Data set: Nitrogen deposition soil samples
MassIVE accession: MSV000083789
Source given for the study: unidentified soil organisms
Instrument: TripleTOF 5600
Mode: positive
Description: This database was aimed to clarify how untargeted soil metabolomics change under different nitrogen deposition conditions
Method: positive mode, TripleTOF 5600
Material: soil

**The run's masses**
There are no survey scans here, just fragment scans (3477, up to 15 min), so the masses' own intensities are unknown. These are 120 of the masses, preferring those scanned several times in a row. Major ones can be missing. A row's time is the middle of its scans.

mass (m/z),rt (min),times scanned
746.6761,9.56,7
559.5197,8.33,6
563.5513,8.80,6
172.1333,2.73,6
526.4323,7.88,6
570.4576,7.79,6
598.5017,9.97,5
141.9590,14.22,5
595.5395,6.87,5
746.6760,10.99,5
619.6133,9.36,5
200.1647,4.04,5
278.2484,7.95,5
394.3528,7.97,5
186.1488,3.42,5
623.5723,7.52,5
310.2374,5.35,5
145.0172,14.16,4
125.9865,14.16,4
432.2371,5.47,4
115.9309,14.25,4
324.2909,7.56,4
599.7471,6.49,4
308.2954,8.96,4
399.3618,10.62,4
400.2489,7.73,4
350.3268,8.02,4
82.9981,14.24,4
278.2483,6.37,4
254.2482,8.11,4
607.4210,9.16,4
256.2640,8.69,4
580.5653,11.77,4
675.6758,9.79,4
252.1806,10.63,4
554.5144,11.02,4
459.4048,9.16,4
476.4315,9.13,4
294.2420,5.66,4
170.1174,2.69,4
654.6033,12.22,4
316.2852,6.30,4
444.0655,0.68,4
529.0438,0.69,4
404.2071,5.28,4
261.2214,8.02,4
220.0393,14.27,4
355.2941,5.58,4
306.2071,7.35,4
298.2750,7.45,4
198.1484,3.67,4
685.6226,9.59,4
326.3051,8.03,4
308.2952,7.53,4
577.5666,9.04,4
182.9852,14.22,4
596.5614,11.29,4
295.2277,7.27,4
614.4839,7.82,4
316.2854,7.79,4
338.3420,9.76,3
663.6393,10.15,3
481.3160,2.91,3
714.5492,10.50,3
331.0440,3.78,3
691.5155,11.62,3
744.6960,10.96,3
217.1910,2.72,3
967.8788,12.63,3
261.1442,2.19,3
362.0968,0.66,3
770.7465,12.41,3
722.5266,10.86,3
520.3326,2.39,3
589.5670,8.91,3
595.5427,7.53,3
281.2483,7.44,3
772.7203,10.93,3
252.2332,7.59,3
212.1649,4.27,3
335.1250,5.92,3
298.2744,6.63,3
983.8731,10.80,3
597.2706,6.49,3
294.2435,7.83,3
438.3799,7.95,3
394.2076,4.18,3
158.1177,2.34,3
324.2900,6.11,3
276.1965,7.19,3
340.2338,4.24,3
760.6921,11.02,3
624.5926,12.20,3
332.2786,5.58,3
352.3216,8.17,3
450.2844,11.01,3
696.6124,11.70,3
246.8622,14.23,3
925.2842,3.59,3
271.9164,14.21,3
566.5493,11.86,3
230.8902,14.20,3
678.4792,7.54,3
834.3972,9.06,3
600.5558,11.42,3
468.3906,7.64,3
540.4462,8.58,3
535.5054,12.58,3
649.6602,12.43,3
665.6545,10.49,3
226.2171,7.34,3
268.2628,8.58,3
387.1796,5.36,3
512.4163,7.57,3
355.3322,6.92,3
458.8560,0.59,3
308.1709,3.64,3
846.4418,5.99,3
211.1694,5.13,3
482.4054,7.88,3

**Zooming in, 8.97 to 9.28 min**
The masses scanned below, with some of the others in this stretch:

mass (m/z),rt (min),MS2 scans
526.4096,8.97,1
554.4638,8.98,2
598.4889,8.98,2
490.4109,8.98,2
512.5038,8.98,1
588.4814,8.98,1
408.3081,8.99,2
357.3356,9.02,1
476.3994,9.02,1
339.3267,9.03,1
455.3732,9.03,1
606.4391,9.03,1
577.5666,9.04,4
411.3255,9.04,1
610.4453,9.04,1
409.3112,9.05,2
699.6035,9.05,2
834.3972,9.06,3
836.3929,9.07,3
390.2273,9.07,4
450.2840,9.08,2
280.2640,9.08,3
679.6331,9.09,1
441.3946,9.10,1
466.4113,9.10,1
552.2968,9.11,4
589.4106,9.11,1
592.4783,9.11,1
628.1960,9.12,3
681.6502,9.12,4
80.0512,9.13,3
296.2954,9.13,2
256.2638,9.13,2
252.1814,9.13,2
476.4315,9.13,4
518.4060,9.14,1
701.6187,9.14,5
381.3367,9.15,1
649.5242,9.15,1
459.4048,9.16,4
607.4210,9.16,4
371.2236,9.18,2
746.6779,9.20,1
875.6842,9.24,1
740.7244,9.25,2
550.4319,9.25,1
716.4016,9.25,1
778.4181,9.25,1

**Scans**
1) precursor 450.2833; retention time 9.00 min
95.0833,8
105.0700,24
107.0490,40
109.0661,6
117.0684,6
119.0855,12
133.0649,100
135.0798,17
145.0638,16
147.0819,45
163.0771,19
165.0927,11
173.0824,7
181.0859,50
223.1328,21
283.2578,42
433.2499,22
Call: Likely formula C25H36O6 ([M+NH4]+, ion C25H40NO6+). Likely class: Benzene and substituted derivatives.
Peak formulas, by exact mass: 223.1328 C13H19O3+; 181.0859 C10H13O3+; 173.0824 C8H13O4+; 165.0927 C10H13O2+; 163.0771 C10H11O2+; 147.0819 C10H11O+; 145.0638 C10H9O+; 135.0798 C9H11O+; 133.0649 C9H9O+; 119.0855 C9H11+; 109.0661 C7H9O+; 107.0490 C7H7O+; 105.0700 C8H9+

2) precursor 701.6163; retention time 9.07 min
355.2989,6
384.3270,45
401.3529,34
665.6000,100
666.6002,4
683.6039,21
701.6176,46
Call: Tentatively CCCCCCC(O)CCCCCCCCCCC(=O)NCc1cccc(CNC(=O)CCCCCCCCCCC(O)CCCCCC)c1 or a related isomer (C44H80N2O4, [M+H]+). Likely class: Fatty Acyls.
Peak formulas, by exact mass: 701.6176 C44H81N2O4+ (precursor); 683.6039 C44H79N2O3+ (loss of H2O); 665.6000 C44H77N2O2+ (loss of 2 H2O); 401.3529 C26H45N2O+; 384.3270 C26H42NO+

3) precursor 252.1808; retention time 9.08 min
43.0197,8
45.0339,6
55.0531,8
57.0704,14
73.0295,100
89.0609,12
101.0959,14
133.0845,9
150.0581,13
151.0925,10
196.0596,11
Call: Tentatively 2-[2-(2-butoxyethoxy)ethoxy]ethyl formate, CCCCOCCOCCOCCOC=O (C11H22O5, [M+NH4]+).
Structure candidates for C11H22O5 [M+NH4]+, most likely first: 2-[2-(2-butoxyethoxy)ethoxy]ethyl formate, CCCCOCCOCCOCCOC=O, p=50%; none of these, p=50%
Peak formulas, by exact mass: 101.0959 C6H13O+; 89.0609 C4H9O2+; 73.0295 C3H5O2+; 57.0704 C4H9+; 55.0531 C4H7+; 45.0339 C2H5O+

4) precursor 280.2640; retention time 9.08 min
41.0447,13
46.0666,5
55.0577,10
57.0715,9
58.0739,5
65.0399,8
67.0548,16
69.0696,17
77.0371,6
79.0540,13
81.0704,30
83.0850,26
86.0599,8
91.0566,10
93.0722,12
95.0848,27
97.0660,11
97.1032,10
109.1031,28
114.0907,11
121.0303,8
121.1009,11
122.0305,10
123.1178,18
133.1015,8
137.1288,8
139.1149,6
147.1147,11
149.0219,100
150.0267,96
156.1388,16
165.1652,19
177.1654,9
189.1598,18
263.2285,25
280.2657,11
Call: Ion formula probably C18H34NO+. Much of the strong signal is not assigned to this ion.

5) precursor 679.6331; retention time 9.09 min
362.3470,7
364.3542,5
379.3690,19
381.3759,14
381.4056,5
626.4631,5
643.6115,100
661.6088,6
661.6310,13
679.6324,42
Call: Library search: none. Formula candidates: C42H83N2O4+, score 0.32. Mass differences fit 2 H2O to 643.6115.

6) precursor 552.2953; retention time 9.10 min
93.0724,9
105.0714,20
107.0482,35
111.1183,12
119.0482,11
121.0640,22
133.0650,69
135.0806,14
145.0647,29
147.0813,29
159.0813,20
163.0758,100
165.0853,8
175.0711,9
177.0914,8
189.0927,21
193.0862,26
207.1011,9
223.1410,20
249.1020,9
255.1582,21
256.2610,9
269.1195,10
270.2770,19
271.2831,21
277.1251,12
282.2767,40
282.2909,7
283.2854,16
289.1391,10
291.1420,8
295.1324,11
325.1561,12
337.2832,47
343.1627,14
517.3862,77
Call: Ion formula probably C32H42NO7+. A better scan would help confirm this.
Peak formulas, by exact mass: 295.1324 C19H19O3+; 291.1420 C13H23O7+; 277.1251 C19H17O2+; 269.1195 C17H17O3+; 255.1582 C14H23O4+; 207.1011 C12H15O3+; 193.0862 C11H13O3+; 189.0927 C12H13O2+; 177.0914 C11H13O2+; 163.0758 C10H11O2+; 159.0813 C11H11O+; 147.0813 C10H11O+; 145.0647 C10H9O+; 135.0806 C9H11O+; 133.0650 C9H9O+; 121.0640 C8H9O+; 119.0482 C8H7O+; 111.1183 C8H15+; 107.0482 C7H7O+; 105.0714 C8H9+

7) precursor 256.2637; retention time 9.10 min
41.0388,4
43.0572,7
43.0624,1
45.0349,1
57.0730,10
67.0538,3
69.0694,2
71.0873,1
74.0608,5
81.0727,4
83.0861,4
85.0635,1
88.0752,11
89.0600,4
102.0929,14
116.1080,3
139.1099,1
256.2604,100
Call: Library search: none. Formula: undetermined. Low-mass fragments fit 102.0929 C5H12NO+, 88.0752 C4H10NO+, 83.0861 C6H11+, 74.0608 C3H8NO+, 69.0694 C5H9+, 45.0349 C2H5O+, 41.0388 C3H5+.

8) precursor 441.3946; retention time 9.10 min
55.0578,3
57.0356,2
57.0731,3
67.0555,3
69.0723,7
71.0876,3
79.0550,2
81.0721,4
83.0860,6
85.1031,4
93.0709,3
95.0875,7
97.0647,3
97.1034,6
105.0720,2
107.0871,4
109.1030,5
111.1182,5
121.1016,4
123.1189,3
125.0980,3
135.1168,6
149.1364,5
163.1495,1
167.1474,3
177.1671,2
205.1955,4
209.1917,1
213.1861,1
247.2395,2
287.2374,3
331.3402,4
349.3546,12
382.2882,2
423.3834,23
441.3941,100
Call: Composition C27H53O4+; not identified further. A better scan would help confirm this.

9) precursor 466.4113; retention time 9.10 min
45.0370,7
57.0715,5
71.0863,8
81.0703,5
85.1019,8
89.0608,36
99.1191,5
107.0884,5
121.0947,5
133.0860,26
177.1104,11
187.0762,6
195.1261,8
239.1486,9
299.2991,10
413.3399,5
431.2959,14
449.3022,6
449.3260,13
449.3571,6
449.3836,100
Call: Likely formula C25H52O6 ([M+NH4]+, ion C25H56NO6+). A better scan would help confirm this.
Structure candidates for C25H52O6 [M+NH4]+, most likely first: CCCCCCCCCCCCCCCOCCOCCOCCOCCOCCO, p=33%; none of these, p=67%
Peak formulas, by exact mass: 449.3836 C25H53O6+ (loss of NH3); 239.1486 C10H23O6+; 85.1019 C6H13+; 81.0703 C6H9+; 71.0863 C5H11+; 57.0715 C4H9+

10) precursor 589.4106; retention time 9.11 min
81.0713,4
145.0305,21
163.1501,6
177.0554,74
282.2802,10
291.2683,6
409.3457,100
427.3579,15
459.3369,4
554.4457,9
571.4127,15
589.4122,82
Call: Composition C35H57O7+; not identified further. Another ion of the same compound would help confirm this.
Peak formulas, by exact mass: 589.4122 C35H57O7+ (precursor); 427.3579 C29H47O2+; 409.3457 C29H45O+; 291.2683 C20H35O+; 177.0554 C10H9O3+; 81.0713 C6H9+

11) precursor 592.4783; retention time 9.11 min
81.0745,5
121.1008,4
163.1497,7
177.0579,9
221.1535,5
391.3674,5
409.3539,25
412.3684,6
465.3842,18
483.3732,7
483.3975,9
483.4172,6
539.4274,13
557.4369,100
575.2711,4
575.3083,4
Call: Likely formula C32H62O8 ([M+NH4]+, ion C32H66NO8+). A better scan would help confirm this.
Structure candidates for C32H62O8 [M+NH4]+, most likely first: bis[(2S)-2,3-dihydroxypropyl] hexacosanedioate, O=C(CCCCCCCCCCCCCCCCCCCCCCCCC(=O)OCC(O)CO)OCC(O)CO, p=42%; O=C(CCCCCCCCCCCCCCCCCCCCCCCCC(=O)OC(CO)CO)OC(CO)CO (in silico), p=3%; none of these, p=55%
Peak formulas, by exact mass: 557.4369 C32H61O7+ (loss of H2O + NH3); 539.4274 C32H59O6+ (loss of 2 H2O + NH3); 221.1535 C14H21O2+; 163.1497 C12H19+; 121.1008 C9H13+

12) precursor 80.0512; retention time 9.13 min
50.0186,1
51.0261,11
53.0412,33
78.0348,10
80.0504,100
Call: Composition C5H6N+; not identified further.

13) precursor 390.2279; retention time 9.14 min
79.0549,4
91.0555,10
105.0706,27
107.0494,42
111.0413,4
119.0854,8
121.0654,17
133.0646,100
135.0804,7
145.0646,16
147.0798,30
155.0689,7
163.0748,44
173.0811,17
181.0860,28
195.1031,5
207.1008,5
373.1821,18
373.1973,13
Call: Composition C22H32NO5+; not identified further.
Peak formulas, by exact mass: 207.1008 C12H15O3+; 195.1031 C11H15O3+; 181.0860 C10H13O3+; 173.0811 C8H13O4+; 163.0748 C10H11O2+; 155.0689 C8H11O3+; 147.0798 C10H11O+; 145.0646 C10H9O+; 135.0804 C9H11O+; 133.0646 C9H9O+; 121.0654 C8H9O+; 119.0854 C9H11+; 107.0494 C7H7O+; 105.0706 C8H9+; 91.0555 C7H7+; 79.0549 C6H7+

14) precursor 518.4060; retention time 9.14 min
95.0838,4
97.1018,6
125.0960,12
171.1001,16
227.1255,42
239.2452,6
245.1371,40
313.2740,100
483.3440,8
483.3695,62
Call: Ion formula probably C28H56NO7+.
Peak formulas, by exact mass: 483.3695 C28H51O6+ (loss of H2O + NH3); 313.2740 C19H37O3+; 245.1371 C12H21O5+; 171.1001 C9H15O3+; 125.0960 C8H13O+; 97.1018 C7H13+

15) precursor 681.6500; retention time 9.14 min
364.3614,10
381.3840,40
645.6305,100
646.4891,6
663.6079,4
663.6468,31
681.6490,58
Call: Likely formula C42H84N2O4 ([M+H]+, ion C42H85N2O4+).
Peak formulas, by exact mass: 681.6490 C42H85N2O4+ (precursor); 663.6468 C42H83N2O3+ (loss of H2O); 645.6305 C42H81N2O2+ (loss of 2 H2O); 381.3840 C24H49N2O+; 364.3614 C24H46NO+

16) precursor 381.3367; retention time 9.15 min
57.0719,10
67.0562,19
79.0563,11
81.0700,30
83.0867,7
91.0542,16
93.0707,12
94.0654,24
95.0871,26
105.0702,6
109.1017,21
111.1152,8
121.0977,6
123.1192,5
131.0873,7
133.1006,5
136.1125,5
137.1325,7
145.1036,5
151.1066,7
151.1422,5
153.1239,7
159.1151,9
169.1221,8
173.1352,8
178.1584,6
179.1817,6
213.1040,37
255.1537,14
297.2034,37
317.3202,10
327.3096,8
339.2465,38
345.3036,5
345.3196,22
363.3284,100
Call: Ion formula probably C24H45O3+.
Peak formulas, by exact mass: 363.3284 C24H43O2+ (loss of H2O); 317.3202 C23H41+ (loss of CH2O2 + H2O); 169.1221 C10H17O2+; 137.1325 C10H17+; 133.1006 C10H13+; 131.0873 C10H11+; 109.1017 C8H13+; 105.0702 C8H9+; 95.0871 C7H11+; 93.0707 C7H9+; 91.0542 C7H7+; 83.0867 C6H11+; 81.0700 C6H9+

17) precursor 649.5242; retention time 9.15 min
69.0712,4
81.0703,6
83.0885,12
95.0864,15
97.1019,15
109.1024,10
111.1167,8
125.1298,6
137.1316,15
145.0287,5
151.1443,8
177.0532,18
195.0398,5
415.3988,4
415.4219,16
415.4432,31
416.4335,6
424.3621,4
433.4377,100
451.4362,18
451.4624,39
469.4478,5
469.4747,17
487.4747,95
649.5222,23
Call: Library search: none. Formula: undetermined. Mass differences fit C6H10O5 to 487.4747. Low-mass fragments fit 111.1167 C8H15+, 109.1024 C8H13+, 97.1019 C7H13+, 95.0864 C7H11+, 81.0703 C6H9+.

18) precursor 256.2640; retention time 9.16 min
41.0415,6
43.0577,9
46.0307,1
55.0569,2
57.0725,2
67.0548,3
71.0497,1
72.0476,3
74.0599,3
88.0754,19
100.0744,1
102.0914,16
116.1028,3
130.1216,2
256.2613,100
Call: Likely formula C16H33NO ([M+H]+, ion C16H34NO+). Likely class: Fatty Acyls.
Structure candidates for C16H33NO [M+H]+, most likely first: Palmitamide, CCCCCCCCCCCCCCCC(N)=O, p=29%; none of these, p=71%
Peak formulas, by exact mass: 256.2613 C16H34NO+ (precursor); 130.1216 C7H16NO+; 102.0914 C5H12NO+; 100.0744 C5H10NO+; 88.0754 C4H10NO+; 74.0599 C3H8NO+; 71.0497 C4H7O+; 67.0548 C5H7+

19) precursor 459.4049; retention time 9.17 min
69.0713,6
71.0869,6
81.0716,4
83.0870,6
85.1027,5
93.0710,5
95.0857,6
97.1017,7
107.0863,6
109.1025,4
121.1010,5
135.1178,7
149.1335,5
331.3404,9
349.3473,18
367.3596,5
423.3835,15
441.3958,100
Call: Probably MG 24:0;O, C27H54O5, as [M+H]+.
Peak formulas, by exact mass: 441.3958 C27H53O4+ (loss of H2O); 423.3835 C27H51O3+ (loss of 2 H2O); 367.3596 C24H47O2+ (loss of C3H8O3); 349.3473 C24H45O+; 149.1335 C11H17+; 135.1178 C10H15+; 121.1010 C9H13+; 109.1025 C8H13+; 107.0863 C8H11+; 97.1017 C7H13+; 95.0857 C7H11+; 93.0710 C7H9+; 85.1027 C6H13+; 83.0870 C6H11+; 71.0869 C5H11+; 69.0713 C5H9+

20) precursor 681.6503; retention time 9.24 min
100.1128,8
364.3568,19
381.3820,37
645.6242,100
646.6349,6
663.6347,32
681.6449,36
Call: Likely formula C42H84N2O4 ([M+H]+, ion C42H85N2O4+).
Peak formulas, by exact mass: 681.6449 C42H85N2O4+ (precursor); 663.6347 C42H83N2O3+ (loss of H2O); 645.6242 C42H81N2O2+ (loss of 2 H2O); 381.3820 C24H49N2O+; 364.3568 C24H46NO+; 100.1128 C6H14N+

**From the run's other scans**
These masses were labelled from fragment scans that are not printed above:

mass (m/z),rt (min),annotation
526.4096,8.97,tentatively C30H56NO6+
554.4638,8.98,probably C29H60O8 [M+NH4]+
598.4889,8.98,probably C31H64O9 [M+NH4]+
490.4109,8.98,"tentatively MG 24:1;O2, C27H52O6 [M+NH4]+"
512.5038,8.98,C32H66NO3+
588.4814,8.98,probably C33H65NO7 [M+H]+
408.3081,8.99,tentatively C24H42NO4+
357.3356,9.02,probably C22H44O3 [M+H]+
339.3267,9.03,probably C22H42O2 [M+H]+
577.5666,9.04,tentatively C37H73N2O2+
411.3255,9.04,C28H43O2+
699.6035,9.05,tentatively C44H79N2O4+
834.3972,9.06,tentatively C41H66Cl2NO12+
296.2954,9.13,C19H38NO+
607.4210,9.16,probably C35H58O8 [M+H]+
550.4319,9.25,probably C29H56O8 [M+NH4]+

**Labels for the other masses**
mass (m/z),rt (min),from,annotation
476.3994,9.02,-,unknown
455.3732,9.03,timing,probably [M+H-H2O]+ of the molecule that gives 490.4109 (tentatively MG 24:1;O2)
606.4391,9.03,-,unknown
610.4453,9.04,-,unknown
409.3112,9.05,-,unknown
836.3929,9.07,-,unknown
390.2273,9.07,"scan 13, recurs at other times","C22H32NO5+ (perhaps background, or a peak's tail)"
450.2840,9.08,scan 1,probably C25H36O6 [M+NH4]+
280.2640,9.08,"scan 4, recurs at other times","tentatively C18H34NO+ (the spectrum may be mixed) (perhaps background, or a peak's tail)"
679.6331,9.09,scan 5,unknown
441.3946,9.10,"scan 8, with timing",probably [M+H-H2O]+ of the molecule that gives 459.4048 (likely MG 24:0;O)
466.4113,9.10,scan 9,probably C25H52O6 [M+NH4]+
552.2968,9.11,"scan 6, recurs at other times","tentatively C32H42NO7+ (perhaps background, or a peak's tail)"
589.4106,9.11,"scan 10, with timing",probably [M+H-H2O]+ of the molecule that gives 607.4210 (C35H58O8)
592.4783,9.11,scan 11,probably C32H62O8 [M+NH4]+
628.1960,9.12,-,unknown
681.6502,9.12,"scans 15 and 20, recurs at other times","probably C42H84N2O4 [M+H]+ (perhaps background, or a peak's tail)"
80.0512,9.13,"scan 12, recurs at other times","probably C5H6N+ (perhaps background, or a peak's tail)"
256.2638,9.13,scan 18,probably C16H33NO [M+H]+
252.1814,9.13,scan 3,"tentatively 2-[2-(2-butoxyethoxy)ethoxy]ethyl formate, C11H22O5 [M+NH4]+, usually a lab contaminant"
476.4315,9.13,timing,probably [M+NH4]+ of the molecule that gives 459.4048 (likely MG 24:0;O)
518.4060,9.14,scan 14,tentatively C28H56NO7+
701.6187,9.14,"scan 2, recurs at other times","tentatively CCCCCCC(O)CCCCCCCCCCC(=O)NCc1cccc(CNC(=O)CCCCCCCCCCC(O)CCCCCC)c1 or an isomer, C44H80N2O4 [M+H]+, usually a lab contaminant (perhaps background, or a peak's tail)"
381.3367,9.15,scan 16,tentatively C24H45O3+
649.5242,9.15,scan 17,unknown
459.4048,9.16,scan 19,"likely MG 24:0;O, C27H54O5 [M+H]+"
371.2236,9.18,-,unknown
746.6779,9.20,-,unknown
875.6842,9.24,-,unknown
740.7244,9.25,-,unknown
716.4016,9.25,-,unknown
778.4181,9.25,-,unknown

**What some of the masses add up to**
- At 8.98 min, 2 masses probably come from one molecule, tentatively MG 24:1;O2 (C27H52O6): 490.4109 [M+NH4]+ and 455.3732 [M+H-H2O]+.
- At 9.16 min, 3 masses probably come from one molecule, likely MG 24:0;O (C27H54O5): 459.4048 [M+H]+, 476.4315 [M+NH4]+ and 441.3946 [M+H-H2O]+.
- At 9.16 min, 2 masses probably come from one molecule, C35H58O8: 607.4210 [M+H]+ and 589.4106 [M+H-H2O]+.